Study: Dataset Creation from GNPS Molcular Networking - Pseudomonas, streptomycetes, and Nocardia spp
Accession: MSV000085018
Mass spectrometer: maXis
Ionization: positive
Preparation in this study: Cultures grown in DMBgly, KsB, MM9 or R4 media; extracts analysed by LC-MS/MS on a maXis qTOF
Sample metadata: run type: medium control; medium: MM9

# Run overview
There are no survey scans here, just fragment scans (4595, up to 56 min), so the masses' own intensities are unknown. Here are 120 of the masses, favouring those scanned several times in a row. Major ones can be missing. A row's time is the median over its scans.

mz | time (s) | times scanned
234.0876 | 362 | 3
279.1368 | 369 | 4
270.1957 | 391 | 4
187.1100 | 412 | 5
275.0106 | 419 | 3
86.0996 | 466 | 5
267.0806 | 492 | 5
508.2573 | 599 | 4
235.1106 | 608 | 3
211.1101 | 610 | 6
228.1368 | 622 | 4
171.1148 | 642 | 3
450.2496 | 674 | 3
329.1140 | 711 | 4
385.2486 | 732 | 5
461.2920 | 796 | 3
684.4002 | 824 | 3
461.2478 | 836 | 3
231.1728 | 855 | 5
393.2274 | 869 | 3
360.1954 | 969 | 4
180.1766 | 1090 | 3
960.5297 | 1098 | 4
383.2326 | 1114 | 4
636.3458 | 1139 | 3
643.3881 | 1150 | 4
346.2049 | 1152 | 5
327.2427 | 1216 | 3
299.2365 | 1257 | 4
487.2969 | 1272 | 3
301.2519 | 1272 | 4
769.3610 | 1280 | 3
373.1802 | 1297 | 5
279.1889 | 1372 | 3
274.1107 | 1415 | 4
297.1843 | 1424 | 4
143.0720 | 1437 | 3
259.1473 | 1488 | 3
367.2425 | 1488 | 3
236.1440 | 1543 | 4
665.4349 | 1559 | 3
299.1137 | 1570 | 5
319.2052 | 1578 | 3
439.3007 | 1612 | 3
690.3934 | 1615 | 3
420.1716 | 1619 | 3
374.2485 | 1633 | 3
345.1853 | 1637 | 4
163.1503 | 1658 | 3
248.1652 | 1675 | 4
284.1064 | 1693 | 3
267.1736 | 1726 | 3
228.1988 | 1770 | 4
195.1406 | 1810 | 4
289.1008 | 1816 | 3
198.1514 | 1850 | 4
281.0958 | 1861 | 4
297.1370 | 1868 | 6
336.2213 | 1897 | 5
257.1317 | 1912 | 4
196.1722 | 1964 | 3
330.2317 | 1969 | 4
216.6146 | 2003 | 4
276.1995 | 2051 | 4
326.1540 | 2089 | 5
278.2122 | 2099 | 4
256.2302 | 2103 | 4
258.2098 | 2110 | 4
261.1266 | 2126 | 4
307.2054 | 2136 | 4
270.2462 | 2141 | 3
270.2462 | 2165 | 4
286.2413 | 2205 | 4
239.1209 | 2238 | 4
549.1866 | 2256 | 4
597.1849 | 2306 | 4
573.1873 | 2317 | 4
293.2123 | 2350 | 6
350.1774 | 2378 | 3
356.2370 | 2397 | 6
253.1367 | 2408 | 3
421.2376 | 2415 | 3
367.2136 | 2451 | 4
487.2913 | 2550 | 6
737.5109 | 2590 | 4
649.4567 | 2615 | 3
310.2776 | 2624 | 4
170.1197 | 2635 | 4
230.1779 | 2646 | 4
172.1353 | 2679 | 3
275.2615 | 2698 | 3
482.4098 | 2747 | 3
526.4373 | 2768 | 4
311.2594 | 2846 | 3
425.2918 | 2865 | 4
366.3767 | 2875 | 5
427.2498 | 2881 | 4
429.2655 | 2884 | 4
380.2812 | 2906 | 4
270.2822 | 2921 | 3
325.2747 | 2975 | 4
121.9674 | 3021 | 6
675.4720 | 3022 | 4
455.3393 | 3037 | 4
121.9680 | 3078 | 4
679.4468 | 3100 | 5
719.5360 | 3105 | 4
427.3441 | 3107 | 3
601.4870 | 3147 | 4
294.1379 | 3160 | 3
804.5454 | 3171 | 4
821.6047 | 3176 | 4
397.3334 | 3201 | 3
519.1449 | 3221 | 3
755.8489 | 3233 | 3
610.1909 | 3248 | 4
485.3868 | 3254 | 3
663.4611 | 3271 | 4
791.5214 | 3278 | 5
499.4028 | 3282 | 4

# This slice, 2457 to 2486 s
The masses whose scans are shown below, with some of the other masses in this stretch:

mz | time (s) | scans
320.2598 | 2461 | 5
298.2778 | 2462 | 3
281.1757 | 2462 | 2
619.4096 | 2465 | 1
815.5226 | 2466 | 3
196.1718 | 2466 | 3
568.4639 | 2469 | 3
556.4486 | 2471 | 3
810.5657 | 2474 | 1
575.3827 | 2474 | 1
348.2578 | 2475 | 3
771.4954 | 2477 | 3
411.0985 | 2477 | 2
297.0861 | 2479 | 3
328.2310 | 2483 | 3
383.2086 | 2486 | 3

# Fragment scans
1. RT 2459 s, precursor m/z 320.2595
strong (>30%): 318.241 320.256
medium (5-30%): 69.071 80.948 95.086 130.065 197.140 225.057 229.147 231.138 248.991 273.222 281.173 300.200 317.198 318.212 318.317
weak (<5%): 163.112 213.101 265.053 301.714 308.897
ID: Composition C18H35NNaO2+; not identified further. Another ion of the same compound would help confirm this.

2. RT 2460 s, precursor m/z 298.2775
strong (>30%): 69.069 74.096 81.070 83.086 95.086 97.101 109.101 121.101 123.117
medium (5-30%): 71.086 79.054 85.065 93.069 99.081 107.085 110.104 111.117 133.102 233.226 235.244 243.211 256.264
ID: Composition C18H36NO2+; not identified further. Estimated probability 1.00.
Fragment ions:
  69.069 C5H9+
  71.086 C5H11+
  74.096 C4H12N+
  79.054 C6H7+
  81.070 C6H9+
  83.086 C6H11+
  85.065 C5H9O+
  93.069 C7H9+
  95.086 C7H11+
  97.101 C7H13+
  99.081 C6H11O+
  107.085 C8H11+
  109.101 C8H13+
  111.117 C8H15+
  121.101 C9H13+
  123.117 C9H15+
  133.102 C10H13+
  256.264 C16H34NO+ loss of C2H2O

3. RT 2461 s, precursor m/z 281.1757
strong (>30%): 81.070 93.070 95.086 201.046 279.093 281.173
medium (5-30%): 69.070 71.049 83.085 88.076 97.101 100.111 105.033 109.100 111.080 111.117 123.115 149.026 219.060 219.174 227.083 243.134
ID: Fragments with one fitting formula: 111.117 C8H15+, 111.080 C7H11O+, 97.101 C7H13+, 95.086 C7H11+, 93.070 C7H9+, 88.076 C4H10NO+, 83.085 C6H11+, 81.070 C6H9+, 71.049 C4H7O+, 69.070 C5H9+.

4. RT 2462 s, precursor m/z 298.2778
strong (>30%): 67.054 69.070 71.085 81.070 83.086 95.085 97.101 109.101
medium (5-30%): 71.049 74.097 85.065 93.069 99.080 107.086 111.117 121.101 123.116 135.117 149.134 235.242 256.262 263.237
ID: Composition C18H36NO2+; not identified further. Estimated probability 1.00.
Fragment ions:
  67.054 C5H7+
  69.070 C5H9+
  71.049 C4H7O+
  71.085 C5H11+
  74.097 C4H12N+
  81.070 C6H9+
  83.086 C6H11+
  85.065 C5H9O+
  93.069 C7H9+
  95.085 C7H11+
  97.101 C7H13+
  99.080 C6H11O+
  107.086 C8H11+
  109.101 C8H13+
  111.117 C8H15+
  121.101 C9H13+
  135.117 C10H15+
  235.242 C17H31+ loss of CH5NO2
  263.237 C18H31O+ loss of H2O + NH3

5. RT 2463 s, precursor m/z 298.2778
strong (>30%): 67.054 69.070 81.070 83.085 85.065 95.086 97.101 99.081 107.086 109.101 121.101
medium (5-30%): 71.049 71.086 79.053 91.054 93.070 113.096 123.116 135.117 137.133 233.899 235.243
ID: Composition C18H36NO2+; not identified further. Estimated probability 1.00.
Fragment ions:
  67.054 C5H7+
  69.070 C5H9+
  71.049 C4H7O+
  71.086 C5H11+
  79.053 C6H7+
  81.070 C6H9+
  83.085 C6H11+
  85.065 C5H9O+
  91.054 C7H7+
  93.070 C7H9+
  95.086 C7H11+
  97.101 C7H13+
  99.081 C6H11O+
  107.086 C8H11+
  109.101 C8H13+
  113.096 C7H13O+
  121.101 C9H13+
  135.117 C10H15+
  137.133 C10H17+
  235.243 C17H31+ loss of CH5NO2

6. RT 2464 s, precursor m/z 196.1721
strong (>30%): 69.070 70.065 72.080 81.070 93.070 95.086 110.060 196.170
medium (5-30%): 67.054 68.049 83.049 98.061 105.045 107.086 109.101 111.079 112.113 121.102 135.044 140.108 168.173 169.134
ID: Composition C12H22NO+; not identified further. Estimated probability 0.95.
Fragment ions:
  67.054 C5H7+
  68.049 C4H6N+
  69.070 C5H9+
  70.065 C4H8N+
  72.080 C4H10N+
  81.070 C6H9+
  83.049 C5H7O+
  93.070 C7H9+
  95.086 C7H11+
  98.061 C5H8NO+ loss of C7H14
  107.086 C8H11+ loss of C4H11NO
  109.101 C8H13+ loss of C4H9NO
  110.060 C6H8NO+ loss of C6H14
  121.102 C9H13+ loss of C3H9NO
  140.108 C8H14NO+ loss of C4H8
  196.170 C12H22NO+ precursor

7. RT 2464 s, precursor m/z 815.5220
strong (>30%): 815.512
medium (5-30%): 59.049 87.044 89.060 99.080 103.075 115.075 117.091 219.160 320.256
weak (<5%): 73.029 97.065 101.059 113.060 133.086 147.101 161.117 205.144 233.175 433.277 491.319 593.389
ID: Fragments with one fitting formula: 147.101 C7H15O3+, 133.086 C6H13O3+, 117.091 C6H13O2+, 113.060 C6H9O2+, 103.075 C5H11O2+, 99.080 C6H11O+, 97.065 C6H9O+, 89.060 C4H9O2+, 87.044 C4H7O2+, 73.029 C3H5O2+, 59.049 C3H7O+. Commonly read as 133.086 (polyethylene glycol unit), 89.060 (polyethylene glycol unit), though other structures fit.

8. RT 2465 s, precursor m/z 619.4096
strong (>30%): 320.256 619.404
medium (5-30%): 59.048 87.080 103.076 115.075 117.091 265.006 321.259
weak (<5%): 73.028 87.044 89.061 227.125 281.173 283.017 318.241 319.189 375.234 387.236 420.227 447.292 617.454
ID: Fragments with one fitting formula: 117.091 C6H13O2+, 115.075 C6H11O2+, 103.076 C5H11O2+, 87.080 C5H11O+, 87.044 C4H7O2+, 73.028 C3H5O2+.

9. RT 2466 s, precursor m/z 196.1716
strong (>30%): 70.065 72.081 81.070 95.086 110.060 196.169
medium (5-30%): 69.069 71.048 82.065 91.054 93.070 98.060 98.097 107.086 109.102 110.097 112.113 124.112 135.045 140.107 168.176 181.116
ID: Composition C12H22NO+; not identified further. Estimated probability 0.95.
Fragment ions:
  69.069 C5H9+
  70.065 C4H8N+
  71.048 C4H7O+
  72.081 C4H10N+
  81.070 C6H9+
  82.065 C5H8N+
  91.054 C7H7+
  93.070 C7H9+
  95.086 C7H11+
  98.060 C5H8NO+ loss of C7H14
  98.097 C6H12N+ loss of C6H10O
  107.086 C8H11+ loss of C4H11NO
  109.102 C8H13+ loss of C4H9NO
  110.060 C6H8NO+ loss of C6H14
  110.097 C7H12N+ loss of C5H10O
  112.113 C7H14N+ loss of C5H8O
  124.112 C8H14N+ loss of C4H8O
  140.107 C8H14NO+ loss of C4H8
  168.176 C11H22N+ loss of CO
  196.169 C12H22NO+ precursor

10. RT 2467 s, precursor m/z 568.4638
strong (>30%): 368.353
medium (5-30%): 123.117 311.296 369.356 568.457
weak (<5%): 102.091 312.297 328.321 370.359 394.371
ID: Likely formula C33H61NO6 ([M+H]+, ion C33H62NO6+). Estimated probability 0.85.
Ranked candidates for C33H61NO6 [M+H]+:
  CCCCCCCCCCCCCCCCCC(=O)OCCN1C(C)(C)CC(OC(=O)CCC(=O)O)CC1(C)C (in silico) 0.21
  something else 0.79
Fragment ions:
  123.117 C9H15+
  311.296 C20H39O2+
  368.353 C23H46NO2+
  568.457 C33H62NO6+ precursor

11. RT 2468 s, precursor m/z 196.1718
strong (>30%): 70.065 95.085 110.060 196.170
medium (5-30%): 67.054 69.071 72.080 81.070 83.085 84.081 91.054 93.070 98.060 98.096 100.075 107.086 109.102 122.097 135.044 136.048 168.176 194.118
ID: Composition C12H22NO+; not identified further. Estimated probability 0.95.
Fragment ions:
  67.054 C5H7+
  69.071 C5H9+
  70.065 C4H8N+
  72.080 C4H10N+
  81.070 C6H9+
  83.085 C6H11+
  84.081 C5H10N+
  91.054 C7H7+
  93.070 C7H9+
  95.085 C7H11+
  98.060 C5H8NO+ loss of C7H14
  98.096 C6H12N+ loss of C6H10O
  100.075 C5H10NO+ loss of C7H12
  107.086 C8H11+ loss of C4H11NO
  109.102 C8H13+ loss of C4H9NO
  110.060 C6H8NO+ loss of C6H14
  122.097 C8H12N+ loss of C4H10O
  168.176 C11H22N+ loss of CO
  196.170 C12H22NO+ precursor

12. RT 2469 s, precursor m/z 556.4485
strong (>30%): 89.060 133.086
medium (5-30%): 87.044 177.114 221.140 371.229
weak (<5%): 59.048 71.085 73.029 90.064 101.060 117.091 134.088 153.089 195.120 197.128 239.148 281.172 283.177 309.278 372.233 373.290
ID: [M+NH4]+ of C28H58O9; probably Octaethylene glycol monododecyl ether, CCCCCCCCCCCCOCCOCCOCCOCCOCCOCCOCCOCCO or a near isomer. Estimated probability 0.70.
Fragment ions:
  87.044 C4H7O2+
  89.060 C4H9O2+
  133.086 C6H13O3+
  371.229 C16H35O9+

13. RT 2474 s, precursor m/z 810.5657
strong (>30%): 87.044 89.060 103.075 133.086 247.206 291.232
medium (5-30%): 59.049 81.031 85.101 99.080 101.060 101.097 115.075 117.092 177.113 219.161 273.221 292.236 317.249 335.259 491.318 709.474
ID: Likely formula C41H76O14 ([M+NH4]+, ion C41H80NO14+). Estimated probability 0.75.
Ranked candidates for C41H76O14 [M+NH4]+:
  CCCCCCCCCc1ccc(OCCOCCOCCOCCOCCOCCOCCOCCOCCOCCOCCOCCOCCO)cc1 0.43
  something else 0.57
Fragment ions:
  59.049 C3H7O+
  85.101 C6H13+
  87.044 C4H7O2+
  89.060 C4H9O2+
  99.080 C6H11O+
  101.060 C5H9O2+
  101.097 C6H13O+
  103.075 C5H11O2+
  115.075 C6H11O2+
  117.092 C6H13O2+
  133.086 C6H13O3+
  177.113 C8H17O4+
  247.206 C17H27O+
  273.221 C19H29O+
  291.232 C19H31O2+
  317.249 C21H33O2+
  335.259 C21H35O3+
  709.474 C36H69O13+

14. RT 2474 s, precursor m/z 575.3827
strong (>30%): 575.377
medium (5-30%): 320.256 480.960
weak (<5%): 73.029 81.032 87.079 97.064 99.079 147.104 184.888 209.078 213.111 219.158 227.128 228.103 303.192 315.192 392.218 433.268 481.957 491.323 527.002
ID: Unassigned.

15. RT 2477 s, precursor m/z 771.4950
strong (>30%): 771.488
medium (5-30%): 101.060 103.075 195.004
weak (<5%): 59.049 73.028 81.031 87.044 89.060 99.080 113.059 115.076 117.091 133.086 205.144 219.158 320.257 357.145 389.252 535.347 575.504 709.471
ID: Fragments with one fitting formula: 133.086 C6H13O3+, 117.091 C6H13O2+, 115.076 C6H11O2+, 103.075 C5H11O2+, 101.060 C5H9O2+, 89.060 C4H9O2+, 87.044 C4H7O2+, 73.028 C3H5O2+, 59.049 C3H7O+. Commonly read as 89.060 (polyethylene glycol unit), though other structures fit.

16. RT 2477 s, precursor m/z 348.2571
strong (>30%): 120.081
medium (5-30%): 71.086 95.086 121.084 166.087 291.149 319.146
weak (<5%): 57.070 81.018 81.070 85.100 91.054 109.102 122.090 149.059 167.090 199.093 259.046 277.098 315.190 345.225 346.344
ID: Composition C21H34NO3+; not identified further. Estimated probability 1.00.
Fragment ions:
  71.086 C5H11+
  95.086 C7H11+
  109.102 C8H13+
  120.081 C8H10N+
  149.059 C9H9O2+
  166.087 C9H12NO2+

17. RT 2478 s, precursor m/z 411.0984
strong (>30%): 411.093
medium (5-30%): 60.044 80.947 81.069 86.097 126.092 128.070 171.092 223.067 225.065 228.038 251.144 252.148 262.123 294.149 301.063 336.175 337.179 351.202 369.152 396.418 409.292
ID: Fragments with one fitting formula: 171.092 C11H11N2+, 126.092 C7H12NO+, 86.097 C5H12N+, 60.044 C2H6NO+. Commonly read as 86.097 (leucine or isoleucine immonium), though other structures fit.

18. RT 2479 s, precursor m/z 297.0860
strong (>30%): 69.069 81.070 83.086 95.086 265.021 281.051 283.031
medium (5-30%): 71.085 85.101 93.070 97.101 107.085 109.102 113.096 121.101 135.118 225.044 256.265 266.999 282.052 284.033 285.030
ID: Likely metal adduct ion. Estimated probability 0.59.

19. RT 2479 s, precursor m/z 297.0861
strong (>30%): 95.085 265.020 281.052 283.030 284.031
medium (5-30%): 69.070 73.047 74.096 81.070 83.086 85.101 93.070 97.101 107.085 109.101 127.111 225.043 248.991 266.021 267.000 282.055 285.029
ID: Fragments with one fitting formula: 107.085 C8H11+, 95.085 C7H11+, 93.070 C7H9+, 85.101 C6H13+, 83.086 C6H11+, 81.070 C6H9+, 74.096 C4H12N+, 69.070 C5H9+.

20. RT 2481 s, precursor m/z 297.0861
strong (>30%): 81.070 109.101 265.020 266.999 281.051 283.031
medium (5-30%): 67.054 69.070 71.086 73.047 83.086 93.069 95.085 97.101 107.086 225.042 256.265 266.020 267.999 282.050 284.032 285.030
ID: Fragments with one fitting formula: 107.086 C8H11+, 95.085 C7H11+, 93.069 C7H9+, 83.086 C6H11+, 81.070 C6H9+, 71.086 C5H11+, 69.070 C5H9+, 67.054 C5H7+.

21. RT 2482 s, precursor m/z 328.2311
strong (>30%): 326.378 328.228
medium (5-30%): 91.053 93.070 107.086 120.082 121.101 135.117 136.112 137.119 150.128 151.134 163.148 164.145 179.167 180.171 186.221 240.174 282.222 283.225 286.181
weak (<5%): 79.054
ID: Likely formula C21H29NO2 ([M+H]+, ion C21H30NO2+). Estimated probability 0.80.
Fragment ions:
  79.054 C6H7+
  93.070 C7H9+
  107.086 C8H11+
  120.082 C8H10N+
  121.101 C9H13+
  135.117 C10H15+
  136.112 C9H14N+
  150.128 C10H16N+
  163.148 C12H19+
  240.174 C17H22N+ loss of C4H8O2
  282.222 C20H28N+ loss of CH2O2
  286.181 C18H24NO2+ loss of C3H6
  328.228 C21H30NO2+ precursor

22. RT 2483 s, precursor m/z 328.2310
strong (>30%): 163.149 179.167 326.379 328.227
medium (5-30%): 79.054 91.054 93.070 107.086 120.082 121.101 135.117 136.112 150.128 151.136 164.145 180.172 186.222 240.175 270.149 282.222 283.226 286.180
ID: Likely formula C21H29NO2 ([M+H]+, ion C21H30NO2+). Estimated probability 0.81.
Fragment ions:
  79.054 C6H7+
  91.054 C7H7+
  93.070 C7H9+
  107.086 C8H11+
  120.082 C8H10N+
  121.101 C9H13+
  135.117 C10H15+
  136.112 C9H14N+
  150.128 C10H16N+
  163.149 C12H19+
  240.175 C17H22N+ loss of C4H8O2
  270.149 C17H20NO2+ loss of C4H10
  282.222 C20H28N+ loss of CH2O2
  286.180 C18H24NO2+ loss of C3H6
  328.227 C21H30NO2+ precursor

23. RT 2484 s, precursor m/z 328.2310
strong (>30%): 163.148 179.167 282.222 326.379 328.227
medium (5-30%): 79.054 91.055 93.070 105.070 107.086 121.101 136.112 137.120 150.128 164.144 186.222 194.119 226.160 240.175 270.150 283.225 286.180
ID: Likely formula C21H29NO2 ([M+H]+, ion C21H30NO2+). Estimated probability 0.83.
Fragment ions:
  79.054 C6H7+
  91.055 C7H7+
  93.070 C7H9+
  105.070 C8H9+
  107.086 C8H11+
  121.101 C9H13+
  136.112 C9H14N+
  150.128 C10H16N+
  163.148 C12H19+
  164.144 C11H18N+
  194.119 C11H16NO2+
  226.160 C16H20N+
  240.175 C17H22N+ loss of C4H8O2
  270.150 C17H20NO2+ loss of C4H10
  282.222 C20H28N+ loss of CH2O2
  286.180 C18H24NO2+ loss of C3H6
  328.227 C21H30NO2+ precursor

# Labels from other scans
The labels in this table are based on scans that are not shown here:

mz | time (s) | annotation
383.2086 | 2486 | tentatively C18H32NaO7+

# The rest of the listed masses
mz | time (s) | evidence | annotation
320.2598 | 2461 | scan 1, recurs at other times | probably C18H35NNaO2+ (perhaps background, or a peak's tail)
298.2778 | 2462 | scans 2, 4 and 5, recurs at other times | C18H36NO2+ (perhaps background, or a peak's tail)
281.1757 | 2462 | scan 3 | unknown
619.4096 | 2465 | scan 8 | unknown
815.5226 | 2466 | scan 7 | unknown
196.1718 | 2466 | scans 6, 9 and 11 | C12H22NO+
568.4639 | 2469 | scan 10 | probably C33H61NO6 [M+H]+
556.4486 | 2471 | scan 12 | likely Octaethylene glycol monododecyl ether or an isomer, C28H58O9 [M+NH4]+, usually a lab contaminant
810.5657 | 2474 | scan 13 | probably C41H76O14 [M+NH4]+
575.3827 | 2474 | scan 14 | unknown
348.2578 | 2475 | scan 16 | C21H34NO3+
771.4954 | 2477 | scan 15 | unknown
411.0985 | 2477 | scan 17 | unknown
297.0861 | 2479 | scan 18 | probably a metal adduct ion
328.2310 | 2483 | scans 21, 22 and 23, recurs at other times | probably C21H29NO2 [M+H]+ (perhaps background, or a peak's tail)